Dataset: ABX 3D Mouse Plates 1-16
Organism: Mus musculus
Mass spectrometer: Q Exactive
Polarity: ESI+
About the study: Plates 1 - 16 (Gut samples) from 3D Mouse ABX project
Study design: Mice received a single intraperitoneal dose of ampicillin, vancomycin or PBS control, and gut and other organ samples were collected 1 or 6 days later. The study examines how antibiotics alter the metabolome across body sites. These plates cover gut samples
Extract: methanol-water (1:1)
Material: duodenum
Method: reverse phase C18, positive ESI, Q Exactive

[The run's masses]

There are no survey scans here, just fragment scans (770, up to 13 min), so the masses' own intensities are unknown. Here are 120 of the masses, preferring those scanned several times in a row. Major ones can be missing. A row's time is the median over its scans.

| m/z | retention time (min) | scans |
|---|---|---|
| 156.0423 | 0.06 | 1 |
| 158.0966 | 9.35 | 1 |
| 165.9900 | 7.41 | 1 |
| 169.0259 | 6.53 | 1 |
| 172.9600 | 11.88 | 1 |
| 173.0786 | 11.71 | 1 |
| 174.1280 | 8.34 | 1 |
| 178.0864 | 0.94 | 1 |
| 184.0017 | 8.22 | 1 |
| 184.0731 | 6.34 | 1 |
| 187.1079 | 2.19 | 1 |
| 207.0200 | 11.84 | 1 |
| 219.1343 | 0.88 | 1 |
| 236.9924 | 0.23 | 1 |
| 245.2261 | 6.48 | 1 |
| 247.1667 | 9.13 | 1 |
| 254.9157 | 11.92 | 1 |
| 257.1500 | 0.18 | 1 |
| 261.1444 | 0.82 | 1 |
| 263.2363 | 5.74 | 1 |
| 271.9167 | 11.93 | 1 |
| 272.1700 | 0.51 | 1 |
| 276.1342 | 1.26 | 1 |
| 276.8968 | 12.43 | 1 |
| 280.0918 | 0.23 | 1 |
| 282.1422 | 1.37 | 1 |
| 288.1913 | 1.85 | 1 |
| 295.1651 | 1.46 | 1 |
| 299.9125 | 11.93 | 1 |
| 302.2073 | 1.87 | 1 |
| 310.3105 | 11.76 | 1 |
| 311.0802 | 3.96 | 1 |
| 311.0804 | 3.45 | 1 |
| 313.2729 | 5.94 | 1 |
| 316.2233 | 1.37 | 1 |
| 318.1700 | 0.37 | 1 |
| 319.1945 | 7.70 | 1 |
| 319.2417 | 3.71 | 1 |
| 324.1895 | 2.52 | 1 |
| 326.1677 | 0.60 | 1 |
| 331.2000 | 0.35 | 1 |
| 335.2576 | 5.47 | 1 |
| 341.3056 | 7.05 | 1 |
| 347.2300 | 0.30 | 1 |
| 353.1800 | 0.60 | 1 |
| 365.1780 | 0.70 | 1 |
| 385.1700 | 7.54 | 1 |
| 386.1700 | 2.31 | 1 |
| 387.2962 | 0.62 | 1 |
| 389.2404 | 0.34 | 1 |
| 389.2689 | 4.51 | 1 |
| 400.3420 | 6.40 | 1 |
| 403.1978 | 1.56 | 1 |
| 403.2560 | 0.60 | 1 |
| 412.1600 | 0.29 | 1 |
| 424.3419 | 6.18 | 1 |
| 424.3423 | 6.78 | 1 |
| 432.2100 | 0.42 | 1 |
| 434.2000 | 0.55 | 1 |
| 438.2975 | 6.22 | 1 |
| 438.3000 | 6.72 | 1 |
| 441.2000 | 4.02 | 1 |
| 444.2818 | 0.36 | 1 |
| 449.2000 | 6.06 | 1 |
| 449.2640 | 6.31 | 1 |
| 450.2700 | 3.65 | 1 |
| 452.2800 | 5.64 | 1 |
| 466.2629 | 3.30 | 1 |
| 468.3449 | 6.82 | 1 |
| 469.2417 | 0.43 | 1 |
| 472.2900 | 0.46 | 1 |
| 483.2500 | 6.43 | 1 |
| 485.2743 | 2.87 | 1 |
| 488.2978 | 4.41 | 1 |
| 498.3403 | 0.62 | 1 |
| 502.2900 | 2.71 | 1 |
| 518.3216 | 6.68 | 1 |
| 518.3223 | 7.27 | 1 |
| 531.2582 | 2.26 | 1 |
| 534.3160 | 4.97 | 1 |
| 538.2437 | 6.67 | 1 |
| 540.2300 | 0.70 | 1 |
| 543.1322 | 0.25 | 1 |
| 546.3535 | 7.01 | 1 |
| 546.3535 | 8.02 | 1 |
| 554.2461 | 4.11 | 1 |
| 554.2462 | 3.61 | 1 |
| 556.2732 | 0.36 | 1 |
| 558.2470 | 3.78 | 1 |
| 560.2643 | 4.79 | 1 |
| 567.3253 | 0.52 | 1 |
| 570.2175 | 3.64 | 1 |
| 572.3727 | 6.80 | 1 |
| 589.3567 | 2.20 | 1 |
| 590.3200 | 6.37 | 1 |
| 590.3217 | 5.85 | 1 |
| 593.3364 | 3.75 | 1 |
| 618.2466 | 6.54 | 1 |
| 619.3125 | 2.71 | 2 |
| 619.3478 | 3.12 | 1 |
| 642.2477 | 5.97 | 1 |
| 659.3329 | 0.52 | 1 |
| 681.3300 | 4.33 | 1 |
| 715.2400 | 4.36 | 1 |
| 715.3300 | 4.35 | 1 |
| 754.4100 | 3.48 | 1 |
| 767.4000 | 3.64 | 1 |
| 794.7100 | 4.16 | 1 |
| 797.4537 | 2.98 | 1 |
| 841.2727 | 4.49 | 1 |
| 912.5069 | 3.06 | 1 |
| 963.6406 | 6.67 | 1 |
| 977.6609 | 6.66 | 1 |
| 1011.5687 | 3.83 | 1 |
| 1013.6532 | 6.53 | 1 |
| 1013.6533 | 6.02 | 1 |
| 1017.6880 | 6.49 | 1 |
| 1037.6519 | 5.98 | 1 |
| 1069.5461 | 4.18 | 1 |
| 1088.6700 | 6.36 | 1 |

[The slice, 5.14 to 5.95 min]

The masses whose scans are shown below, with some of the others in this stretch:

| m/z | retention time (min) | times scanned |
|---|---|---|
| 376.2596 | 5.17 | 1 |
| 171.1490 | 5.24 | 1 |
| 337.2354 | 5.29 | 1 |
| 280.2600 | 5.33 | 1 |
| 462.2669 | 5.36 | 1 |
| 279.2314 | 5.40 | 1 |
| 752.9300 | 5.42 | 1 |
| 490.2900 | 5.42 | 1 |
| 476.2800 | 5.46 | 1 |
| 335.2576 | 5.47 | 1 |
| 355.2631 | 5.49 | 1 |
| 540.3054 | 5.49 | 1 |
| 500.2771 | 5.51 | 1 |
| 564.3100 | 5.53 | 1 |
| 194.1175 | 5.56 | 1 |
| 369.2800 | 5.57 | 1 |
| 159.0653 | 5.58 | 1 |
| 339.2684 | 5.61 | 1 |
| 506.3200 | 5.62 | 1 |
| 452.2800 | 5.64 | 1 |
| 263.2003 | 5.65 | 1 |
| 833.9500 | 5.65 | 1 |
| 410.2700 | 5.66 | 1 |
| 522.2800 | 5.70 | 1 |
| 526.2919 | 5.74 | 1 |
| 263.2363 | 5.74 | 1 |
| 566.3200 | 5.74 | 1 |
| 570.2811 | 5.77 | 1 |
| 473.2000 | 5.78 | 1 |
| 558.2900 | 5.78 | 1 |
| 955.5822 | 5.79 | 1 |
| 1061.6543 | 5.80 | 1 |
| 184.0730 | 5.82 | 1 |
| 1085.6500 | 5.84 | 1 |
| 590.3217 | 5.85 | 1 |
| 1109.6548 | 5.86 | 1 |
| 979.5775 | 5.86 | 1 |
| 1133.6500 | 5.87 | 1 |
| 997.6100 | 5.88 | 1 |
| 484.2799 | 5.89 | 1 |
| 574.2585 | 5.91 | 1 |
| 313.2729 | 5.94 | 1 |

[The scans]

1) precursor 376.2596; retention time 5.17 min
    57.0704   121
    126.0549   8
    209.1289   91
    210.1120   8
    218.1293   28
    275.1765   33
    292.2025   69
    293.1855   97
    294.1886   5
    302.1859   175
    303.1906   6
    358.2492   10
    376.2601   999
[M+H]+ of C21H33N3O3, probably CC(C)(C)C(=O)Nc1cc(NC(=O)C(C)(C)C)cc(NC(=O)C(C)(C)C)c1. Estimated probability 0.76.
Peaks:
m/z 376.2601 C21H34N3O3+ precursor
m/z 358.2492 C21H32N3O2+ loss of H2O
m/z 302.1859 C17H24N3O2+ loss of C4H10O
m/z 293.1855 C16H25N2O3+ loss of C5H9N
m/z 292.2025 C16H26N3O2+ loss of C5H8O
m/z 275.1765 C16H23N2O2+
m/z 218.1293 C12H16N3O+
m/z 210.1120 C11H16NO3+
m/z 209.1289 C11H17N2O2+
m/z 126.0549 C6H8NO2+
m/z 57.0704 C4H9+
Structure candidates for C21H33N3O3 [M+H]+, most likely first:
CC(C)(C)C(=O)Nc1cc(NC(=O)C(C)(C)C)cc(NC(=O)C(C)(C)C)c1: 76%
not listed: 24%

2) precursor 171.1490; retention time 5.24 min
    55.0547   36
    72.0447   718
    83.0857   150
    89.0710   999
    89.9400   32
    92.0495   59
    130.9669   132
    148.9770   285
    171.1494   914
Likely formula C9H18N2O ([M+H]+, ion C9H19N2O+). Estimated probability 0.89.
Peaks:
m/z 171.1494 C9H19N2O+ precursor
m/z 92.0495 C6H6N+
m/z 89.0710 C3H9N2O+ loss of C6H10
m/z 83.0857 C6H11+ loss of C3H8N2O
m/z 72.0447 C3H6NO+ loss of C6H13N
Structure candidates for C9H18N2O [M+H]+, most likely first:
3-Cyclohexyl-1,1-dimethylurea, CN(C)C(=O)NC1CCCCC1: 28%
not listed: 72%

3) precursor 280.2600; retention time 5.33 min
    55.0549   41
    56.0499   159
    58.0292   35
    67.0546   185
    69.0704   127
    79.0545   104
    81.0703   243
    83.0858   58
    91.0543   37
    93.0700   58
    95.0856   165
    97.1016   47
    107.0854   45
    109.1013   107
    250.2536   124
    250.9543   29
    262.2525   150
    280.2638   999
By mass alone: 79.0545 C6H7+, 69.0704 C5H9+, 67.0546 C5H7+, 58.0292 C2H4NO+, 56.0499 C3H6N+, 55.0549 C4H7+.

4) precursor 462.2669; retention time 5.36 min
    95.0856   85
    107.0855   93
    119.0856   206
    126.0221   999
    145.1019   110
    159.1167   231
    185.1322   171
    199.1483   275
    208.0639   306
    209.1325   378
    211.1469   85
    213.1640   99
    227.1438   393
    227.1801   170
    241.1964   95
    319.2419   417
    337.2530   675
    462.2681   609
Tentative composition C26H40NO4S+. Estimated probability 0.64.
Peaks:
m/z 462.2681 C26H40NO4S+ precursor
m/z 337.2530 C24H33O+
m/z 319.2419 C24H31+
m/z 241.1964 C18H25+
m/z 227.1801 C17H23+
m/z 227.1438 C16H19O+
m/z 213.1640 C16H21+
m/z 209.1325 C16H17+
m/z 208.0639 C7H14NO4S+
m/z 199.1483 C15H19+
m/z 185.1322 C14H17+
m/z 159.1167 C12H15+
m/z 145.1019 C11H13+
m/z 126.0221 C2H8NO3S+
m/z 119.0856 C9H11+
m/z 107.0855 C8H11+
m/z 95.0856 C7H11+

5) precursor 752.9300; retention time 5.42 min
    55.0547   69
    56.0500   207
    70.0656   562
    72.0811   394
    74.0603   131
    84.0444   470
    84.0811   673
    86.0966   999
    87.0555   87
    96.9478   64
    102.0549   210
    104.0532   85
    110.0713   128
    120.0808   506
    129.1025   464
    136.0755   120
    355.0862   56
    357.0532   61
By mass alone: 129.1025 C6H13N2O+, 120.0808 C8H10N+, 110.0713 C5H8N3+, 102.0549 C4H8NO2+, 87.0555 C3H7N2O+, 86.0966 C5H12N+, 84.0811 C5H10N+, 84.0444 C4H6NO+, 74.0603 C3H8NO+, 72.0811 C4H10N+, 70.0656 C4H8N+, 56.0500 C3H6N+, 55.0547 C4H7+.

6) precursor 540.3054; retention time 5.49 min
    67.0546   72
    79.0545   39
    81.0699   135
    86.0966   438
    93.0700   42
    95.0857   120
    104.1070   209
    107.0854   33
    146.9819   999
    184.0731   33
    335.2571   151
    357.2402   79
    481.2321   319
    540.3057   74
Tentatively the lipid LPC 18:3 (C26H48NO7P, [M+Na]+). Estimated probability 0.64.
Peaks:
m/z 540.3057 C26H48NNaO7P+ precursor
m/z 481.2321 C23H39NaO7P+ loss of C3H9N
m/z 146.9819 C2H5NaO4P+
m/z 104.1070 C5H14NO+
m/z 95.0857 C7H11+
m/z 93.0700 C7H9+
m/z 86.0966 C5H12N+
m/z 81.0699 C6H9+
m/z 67.0546 C5H7+

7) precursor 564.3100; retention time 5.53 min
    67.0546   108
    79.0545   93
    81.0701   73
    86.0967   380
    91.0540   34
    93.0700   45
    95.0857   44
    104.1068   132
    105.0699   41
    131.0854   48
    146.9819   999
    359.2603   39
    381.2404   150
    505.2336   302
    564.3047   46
By mass alone: 104.1068 C5H14NO+, 86.0967 C5H12N+, 81.0701 C6H9+, 79.0545 C6H7+, 67.0546 C5H7+.

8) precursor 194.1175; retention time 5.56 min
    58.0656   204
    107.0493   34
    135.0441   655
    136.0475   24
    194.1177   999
[M]+ of C11H16NO2; best candidate, uncertain: (4-carboxyphenyl)methyl-trimethylazanium, C[N+](C)(C)Cc1ccc(C(=O)O)cc1. Estimated probability 0.58.
Peaks:
m/z 194.1177 C11H16NO2+ precursor
m/z 135.0441 C8H7O2+ loss of C3H9N
m/z 107.0493 C7H7O+ loss of C4H9NO
m/z 58.0656 C3H8N+
Structure candidates for C11H16NO2 [M]+, most likely first:
(4-carboxyphenyl)methyl-trimethylazanium, C[N+](C)(C)Cc1ccc(C(=O)O)cc1: 58%
(3-carboxyphenyl)methyl-trimethylazanium, C[N+](C)(C)Cc1cccc(C(=O)O)c1: 6%
not listed: 36%

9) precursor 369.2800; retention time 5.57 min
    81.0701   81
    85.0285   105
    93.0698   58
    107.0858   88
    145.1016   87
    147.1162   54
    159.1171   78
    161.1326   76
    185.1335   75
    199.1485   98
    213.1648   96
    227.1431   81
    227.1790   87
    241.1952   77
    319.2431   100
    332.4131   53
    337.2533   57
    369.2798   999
Likely formula C25H40O4 ([M+H-2H2O]+, ion C25H37O2+). Estimated probability 0.71.
Peaks:
m/z 369.2798 C25H37O2+ precursor
m/z 337.2533 C24H33O+ loss of CH4O
m/z 319.2431 C24H31+
m/z 241.1952 C18H25+
m/z 227.1790 C17H23+
m/z 227.1431 C16H19O+
m/z 213.1648 C16H21+
m/z 199.1485 C15H19+
m/z 185.1335 C14H17+
m/z 161.1326 C12H17+
m/z 159.1171 C12H15+
m/z 147.1162 C11H15+
m/z 145.1016 C11H13+
m/z 107.0858 C8H11+
m/z 93.0698 C7H9+
m/z 85.0285 C4H5O2+
m/z 81.0701 C6H9+

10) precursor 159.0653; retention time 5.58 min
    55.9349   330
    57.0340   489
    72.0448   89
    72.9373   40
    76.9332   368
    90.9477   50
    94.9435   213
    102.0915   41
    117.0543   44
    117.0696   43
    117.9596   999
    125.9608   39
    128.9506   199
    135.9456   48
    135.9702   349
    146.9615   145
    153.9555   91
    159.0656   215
Likely formula C7H10O4 ([M+H]+, ion C7H11O4+). Much of the strong signal is not assigned to this ion.

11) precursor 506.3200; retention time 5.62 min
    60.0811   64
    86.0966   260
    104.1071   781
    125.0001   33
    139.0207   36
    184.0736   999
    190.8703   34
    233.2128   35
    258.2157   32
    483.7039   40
By mass alone: 104.1071 C5H14NO+, 86.0966 C5H12N+, 60.0811 C3H10N+.

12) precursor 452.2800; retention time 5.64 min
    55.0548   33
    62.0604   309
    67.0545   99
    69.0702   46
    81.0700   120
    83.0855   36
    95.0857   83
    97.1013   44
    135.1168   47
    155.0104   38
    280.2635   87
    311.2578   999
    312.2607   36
Tentatively the lipid LPE 16:1 (C21H42NO7P, [M+H]+). Estimated probability 0.57.
Peaks:
m/z 311.2578 C19H35O3+
m/z 280.2635 C18H34NO+
m/z 135.1168 C10H15+
m/z 97.1013 C7H13+
m/z 95.0857 C7H11+
m/z 81.0700 C6H9+
m/z 69.0702 C5H9+
m/z 67.0545 C5H7+
m/z 62.0604 C2H8NO+

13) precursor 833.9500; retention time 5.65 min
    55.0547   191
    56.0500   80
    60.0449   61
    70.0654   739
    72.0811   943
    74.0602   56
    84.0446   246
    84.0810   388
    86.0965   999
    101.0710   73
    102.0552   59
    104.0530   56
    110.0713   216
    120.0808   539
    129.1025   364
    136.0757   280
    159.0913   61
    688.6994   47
By mass alone: 159.0913 C10H11N2+, 129.1025 C6H13N2O+, 120.0808 C8H10N+, 110.0713 C5H8N3+, 102.0552 C4H8NO2+, 101.0710 C4H9N2O+, 86.0965 C5H12N+, 84.0810 C5H10N+, 84.0446 C4H6NO+, 74.0602 C3H8NO+, 72.0811 C4H10N+, 70.0654 C4H8N+, 60.0449 C2H6NO+, 56.0500 C3H6N+, 55.0547 C4H7+.

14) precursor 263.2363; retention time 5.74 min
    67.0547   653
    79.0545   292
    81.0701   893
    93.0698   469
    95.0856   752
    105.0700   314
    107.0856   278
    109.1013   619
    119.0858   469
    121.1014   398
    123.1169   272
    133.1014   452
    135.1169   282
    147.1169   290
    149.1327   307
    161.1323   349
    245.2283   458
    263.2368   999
Composition C18H31O+; not identified further. Estimated probability 1.00.
Peaks:
m/z 263.2368 C18H31O+ precursor
m/z 161.1323 C12H17+
m/z 149.1327 C11H17+
m/z 147.1169 C11H15+
m/z 135.1169 C10H15+
m/z 133.1014 C10H13+
m/z 123.1169 C9H15+
m/z 121.1014 C9H13+
m/z 119.0858 C9H11+
m/z 109.1013 C8H13+
m/z 107.0856 C8H11+
m/z 105.0700 C8H9+
m/z 95.0856 C7H11+
m/z 93.0698 C7H9+
m/z 81.0701 C6H9+
m/z 79.0545 C6H7+
m/z 67.0547 C5H7+

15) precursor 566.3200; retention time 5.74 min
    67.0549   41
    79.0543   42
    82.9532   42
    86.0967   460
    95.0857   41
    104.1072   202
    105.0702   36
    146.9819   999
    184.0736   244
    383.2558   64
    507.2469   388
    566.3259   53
Likely the lipid LPC 20:4 (C28H50NO7P, [M+Na]+). Estimated probability 0.80.
Peaks:
m/z 566.3259 C28H50NNaO7P+ precursor
m/z 507.2469 C25H41NaO7P+ loss of C3H9N
m/z 146.9819 C2H5NaO4P+
m/z 104.1072 C5H14NO+
m/z 95.0857 C7H11+
m/z 86.0967 C5H12N+
m/z 79.0543 C6H7+
m/z 67.0549 C5H7+

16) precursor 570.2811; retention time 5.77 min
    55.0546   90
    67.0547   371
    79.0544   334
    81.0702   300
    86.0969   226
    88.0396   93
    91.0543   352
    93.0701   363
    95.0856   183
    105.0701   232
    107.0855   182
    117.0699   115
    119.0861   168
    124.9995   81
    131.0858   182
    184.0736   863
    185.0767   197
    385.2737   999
Tentatively the lipid LPS 22:6 (C28H44NO9P, [M+H]+). A better scan would help confirm this. Estimated probability 0.52.
Peaks:
m/z 184.0736 C5H15NO4P+
m/z 131.0858 C10H11+
m/z 124.9995 C2H6O4P+
m/z 119.0861 C9H11+
m/z 117.0699 C9H9+
m/z 107.0855 C8H11+
m/z 105.0701 C8H9+
m/z 95.0856 C7H11+
m/z 93.0701 C7H9+
m/z 91.0543 C7H7+
m/z 88.0396 C3H6NO2+
m/z 86.0969 C5H12N+
m/z 81.0702 C6H9+
m/z 79.0544 C6H7+
m/z 67.0547 C5H7+
m/z 55.0546 C4H7+

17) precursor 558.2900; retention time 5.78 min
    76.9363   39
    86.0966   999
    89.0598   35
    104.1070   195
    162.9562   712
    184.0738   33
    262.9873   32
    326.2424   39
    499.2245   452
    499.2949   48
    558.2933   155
By mass alone: 104.1070 C5H14NO+, 86.0966 C5H12N+.

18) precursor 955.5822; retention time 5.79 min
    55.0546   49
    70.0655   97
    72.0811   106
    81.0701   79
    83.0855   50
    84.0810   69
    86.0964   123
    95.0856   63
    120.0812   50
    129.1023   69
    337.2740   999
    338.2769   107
Tentative composition C46H89N2O14P2+. Estimated probability 0.62. Likely class: Glycerophospholipids.
Peaks:
m/z 337.2740 C21H37O3+
m/z 129.1023 C6H13N2O+
m/z 120.0812 C8H10N+
m/z 95.0856 C7H11+
m/z 86.0964 C5H12N+
m/z 84.0810 C5H10N+
m/z 83.0855 C6H11+
m/z 81.0701 C6H9+
m/z 72.0811 C4H10N+
m/z 70.0655 C4H8N+
m/z 55.0546 C4H7+

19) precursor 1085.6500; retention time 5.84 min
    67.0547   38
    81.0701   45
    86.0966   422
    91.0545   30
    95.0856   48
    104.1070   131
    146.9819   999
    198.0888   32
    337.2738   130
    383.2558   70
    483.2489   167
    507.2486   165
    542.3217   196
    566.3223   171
Tentatively the lipid LPC 19:3 (C27H50NO7P, [2M+Na]+). This ion alone may not settle the call. Estimated probability 0.55.
Peaks:
m/z 146.9819 C2H5NaO4P+
m/z 104.1070 C5H14NO+
m/z 95.0856 C7H11+
m/z 86.0966 C5H12N+
m/z 81.0701 C6H9+

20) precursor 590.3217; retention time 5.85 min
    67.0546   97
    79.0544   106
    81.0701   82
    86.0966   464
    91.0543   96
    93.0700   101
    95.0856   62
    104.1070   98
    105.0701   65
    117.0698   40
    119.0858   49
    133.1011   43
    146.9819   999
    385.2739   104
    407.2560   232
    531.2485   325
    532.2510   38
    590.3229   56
Tentatively the lipid LPC 22:6 (C30H50NO7P, [M+Na]+). Estimated probability 0.60.
Peaks:
m/z 590.3229 C30H50NNaO7P+ precursor
m/z 531.2485 C27H41NaO7P+ loss of C3H9N
m/z 385.2739 C25H37O3+
m/z 146.9819 C2H5NaO4P+
m/z 133.1011 C10H13+
m/z 119.0858 C9H11+
m/z 105.0701 C8H9+
m/z 104.1070 C5H14NO+
m/z 95.0856 C7H11+
m/z 93.0700 C7H9+
m/z 91.0543 C7H7+
m/z 86.0966 C5H12N+
m/z 81.0701 C6H9+
m/z 79.0544 C6H7+
m/z 67.0546 C5H7+

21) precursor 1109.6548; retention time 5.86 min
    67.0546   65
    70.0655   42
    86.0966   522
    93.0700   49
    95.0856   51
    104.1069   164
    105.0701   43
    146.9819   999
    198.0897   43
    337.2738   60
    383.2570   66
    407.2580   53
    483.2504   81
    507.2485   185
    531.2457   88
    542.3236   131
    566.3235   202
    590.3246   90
Tentative composition C56H100N2NaO14P2+. Estimated probability 0.85. Likely class: Glycerophospholipids.
Peaks:
m/z 146.9819 C2H5NaO4P+
m/z 105.0701 C8H9+
m/z 104.1069 C5H14NO+
m/z 95.0856 C7H11+
m/z 93.0700 C7H9+
m/z 86.0966 C5H12N+
m/z 70.0655 C4H8N+
m/z 67.0546 C5H7+

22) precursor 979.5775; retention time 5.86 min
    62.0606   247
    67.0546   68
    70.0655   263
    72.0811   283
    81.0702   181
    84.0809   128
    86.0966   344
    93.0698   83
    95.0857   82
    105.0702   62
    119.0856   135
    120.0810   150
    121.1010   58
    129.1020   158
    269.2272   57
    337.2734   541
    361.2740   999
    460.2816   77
Tentative composition C52H79N6O12+. This ion alone may not settle the call. Estimated probability 0.73.
Peaks:
m/z 460.2816 C25H38N3O5+
m/z 361.2740 C23H37O3+
m/z 337.2734 C21H37O3+
m/z 269.2272 C20H29+
m/z 129.1020 C6H13N2O+
m/z 121.1010 C9H13+
m/z 120.0810 C8H10N+
m/z 119.0856 C9H11+
m/z 105.0702 C8H9+
m/z 95.0857 C7H11+
m/z 93.0698 C7H9+
m/z 86.0966 C5H12N+
m/z 84.0809 C5H10N+
m/z 81.0702 C6H9+
m/z 72.0811 C4H10N+
m/z 70.0655 C4H8N+
m/z 67.0546 C5H7+
m/z 62.0606 C2H8NO+

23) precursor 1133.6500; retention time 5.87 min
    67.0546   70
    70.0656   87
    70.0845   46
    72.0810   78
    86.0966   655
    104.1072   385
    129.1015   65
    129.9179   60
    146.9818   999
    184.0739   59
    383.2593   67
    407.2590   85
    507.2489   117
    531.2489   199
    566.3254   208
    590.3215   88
By mass alone: 104.1072 C5H14NO+, 86.0966 C5H12N+, 72.0810 C4H10N+, 70.0656 C4H8N+, 67.0546 C5H7+.

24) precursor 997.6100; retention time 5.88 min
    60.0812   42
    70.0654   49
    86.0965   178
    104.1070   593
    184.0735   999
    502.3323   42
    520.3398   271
By mass alone: 104.1070 C5H14NO+, 86.0965 C5H12N+.

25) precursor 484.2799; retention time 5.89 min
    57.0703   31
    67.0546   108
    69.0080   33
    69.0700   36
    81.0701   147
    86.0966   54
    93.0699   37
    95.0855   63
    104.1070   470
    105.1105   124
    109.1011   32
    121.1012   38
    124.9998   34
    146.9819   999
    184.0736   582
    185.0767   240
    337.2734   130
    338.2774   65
Tentatively the lipid LPE O-18:3 (C23H44NO6P, [M+Na]+). A better scan would help confirm this. Estimated probability 0.68.
Peaks:
m/z 337.2734 C21H37O3+
m/z 146.9819 C2H5NaO4P+
m/z 104.1070 C5H14NO+
m/z 95.0855 C7H11+
m/z 86.0966 C5H12N+
m/z 81.0701 C6H9+
m/z 67.0546 C5H7+

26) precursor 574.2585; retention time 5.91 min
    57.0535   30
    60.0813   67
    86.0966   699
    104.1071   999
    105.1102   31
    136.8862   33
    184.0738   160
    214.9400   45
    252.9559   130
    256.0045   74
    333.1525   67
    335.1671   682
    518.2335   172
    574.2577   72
By mass alone: 104.1071 C5H14NO+, 86.0966 C5H12N+, 60.0813 C3H10N+.

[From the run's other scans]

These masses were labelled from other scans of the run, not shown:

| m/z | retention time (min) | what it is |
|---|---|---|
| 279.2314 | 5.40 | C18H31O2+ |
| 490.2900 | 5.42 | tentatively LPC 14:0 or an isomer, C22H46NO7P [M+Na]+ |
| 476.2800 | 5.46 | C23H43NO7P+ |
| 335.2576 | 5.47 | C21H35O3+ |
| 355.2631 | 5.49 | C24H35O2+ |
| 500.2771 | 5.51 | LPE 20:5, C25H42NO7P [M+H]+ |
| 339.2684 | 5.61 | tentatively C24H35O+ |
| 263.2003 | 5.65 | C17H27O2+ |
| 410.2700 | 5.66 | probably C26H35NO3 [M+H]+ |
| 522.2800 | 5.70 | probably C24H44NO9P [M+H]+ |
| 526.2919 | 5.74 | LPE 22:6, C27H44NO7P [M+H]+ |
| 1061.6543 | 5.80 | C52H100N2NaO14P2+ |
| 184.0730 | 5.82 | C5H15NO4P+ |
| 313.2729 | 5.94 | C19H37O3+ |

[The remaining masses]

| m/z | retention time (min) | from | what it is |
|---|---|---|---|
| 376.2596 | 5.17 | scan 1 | likely CC(C)(C)C(=O)Nc1cc(NC(=O)C(C)(C)C)cc(NC(=O)C(C)(C)C)c1, C21H33N3O3 [M+H]+, usually a lab contaminant |
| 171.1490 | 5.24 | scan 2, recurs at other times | probably C9H18N2O [M+H]+ (perhaps background, or a peak's tail) |
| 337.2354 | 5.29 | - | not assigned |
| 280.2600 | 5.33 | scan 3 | not assigned |
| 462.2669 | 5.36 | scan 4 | tentatively C26H40NO4S+ |
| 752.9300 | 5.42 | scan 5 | not assigned |
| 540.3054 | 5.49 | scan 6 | tentatively LPC 18:3, C26H48NO7P [M+Na]+ |
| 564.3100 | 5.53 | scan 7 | not assigned |
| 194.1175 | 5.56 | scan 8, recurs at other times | tentatively (4-carboxyphenyl)methyl-trimethylazanium, C11H16NO2 [M]+, usually a lab contaminant (perhaps background, or a peak's tail) |
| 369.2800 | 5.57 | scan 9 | probably C25H40O4 [M+H-2H2O]+ |
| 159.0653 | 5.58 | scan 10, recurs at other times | probably C7H10O4 [M+H]+ (the spectrum may be mixed) (perhaps background, or a peak's tail) |
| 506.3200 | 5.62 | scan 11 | not assigned |
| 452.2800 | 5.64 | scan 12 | tentatively LPE 16:1, C21H42NO7P [M+H]+ |
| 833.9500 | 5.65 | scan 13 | not assigned |
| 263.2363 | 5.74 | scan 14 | C18H31O+ |
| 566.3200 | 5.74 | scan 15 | likely LPC 20:4, C28H50NO7P [M+Na]+ |
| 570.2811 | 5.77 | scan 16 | tentatively LPS 22:6, C28H44NO9P [M+H]+ |
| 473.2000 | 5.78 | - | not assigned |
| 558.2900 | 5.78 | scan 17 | not assigned |
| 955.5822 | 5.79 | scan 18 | tentatively C46H89N2O14P2+ |
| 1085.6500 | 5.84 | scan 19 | tentatively LPC 19:3, C27H50NO7P [2M+Na]+ |
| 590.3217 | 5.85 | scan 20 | tentatively LPC 22:6, C30H50NO7P [M+Na]+ |
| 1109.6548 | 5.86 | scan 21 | tentatively C56H100N2NaO14P2+ |
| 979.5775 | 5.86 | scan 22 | tentatively C52H79N6O12+ |
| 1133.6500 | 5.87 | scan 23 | not assigned |
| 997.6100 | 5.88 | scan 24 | not assigned |
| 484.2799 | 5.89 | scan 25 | tentatively LPE O-18:3, C23H44NO6P [M+Na]+ |
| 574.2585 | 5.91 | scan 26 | not assigned |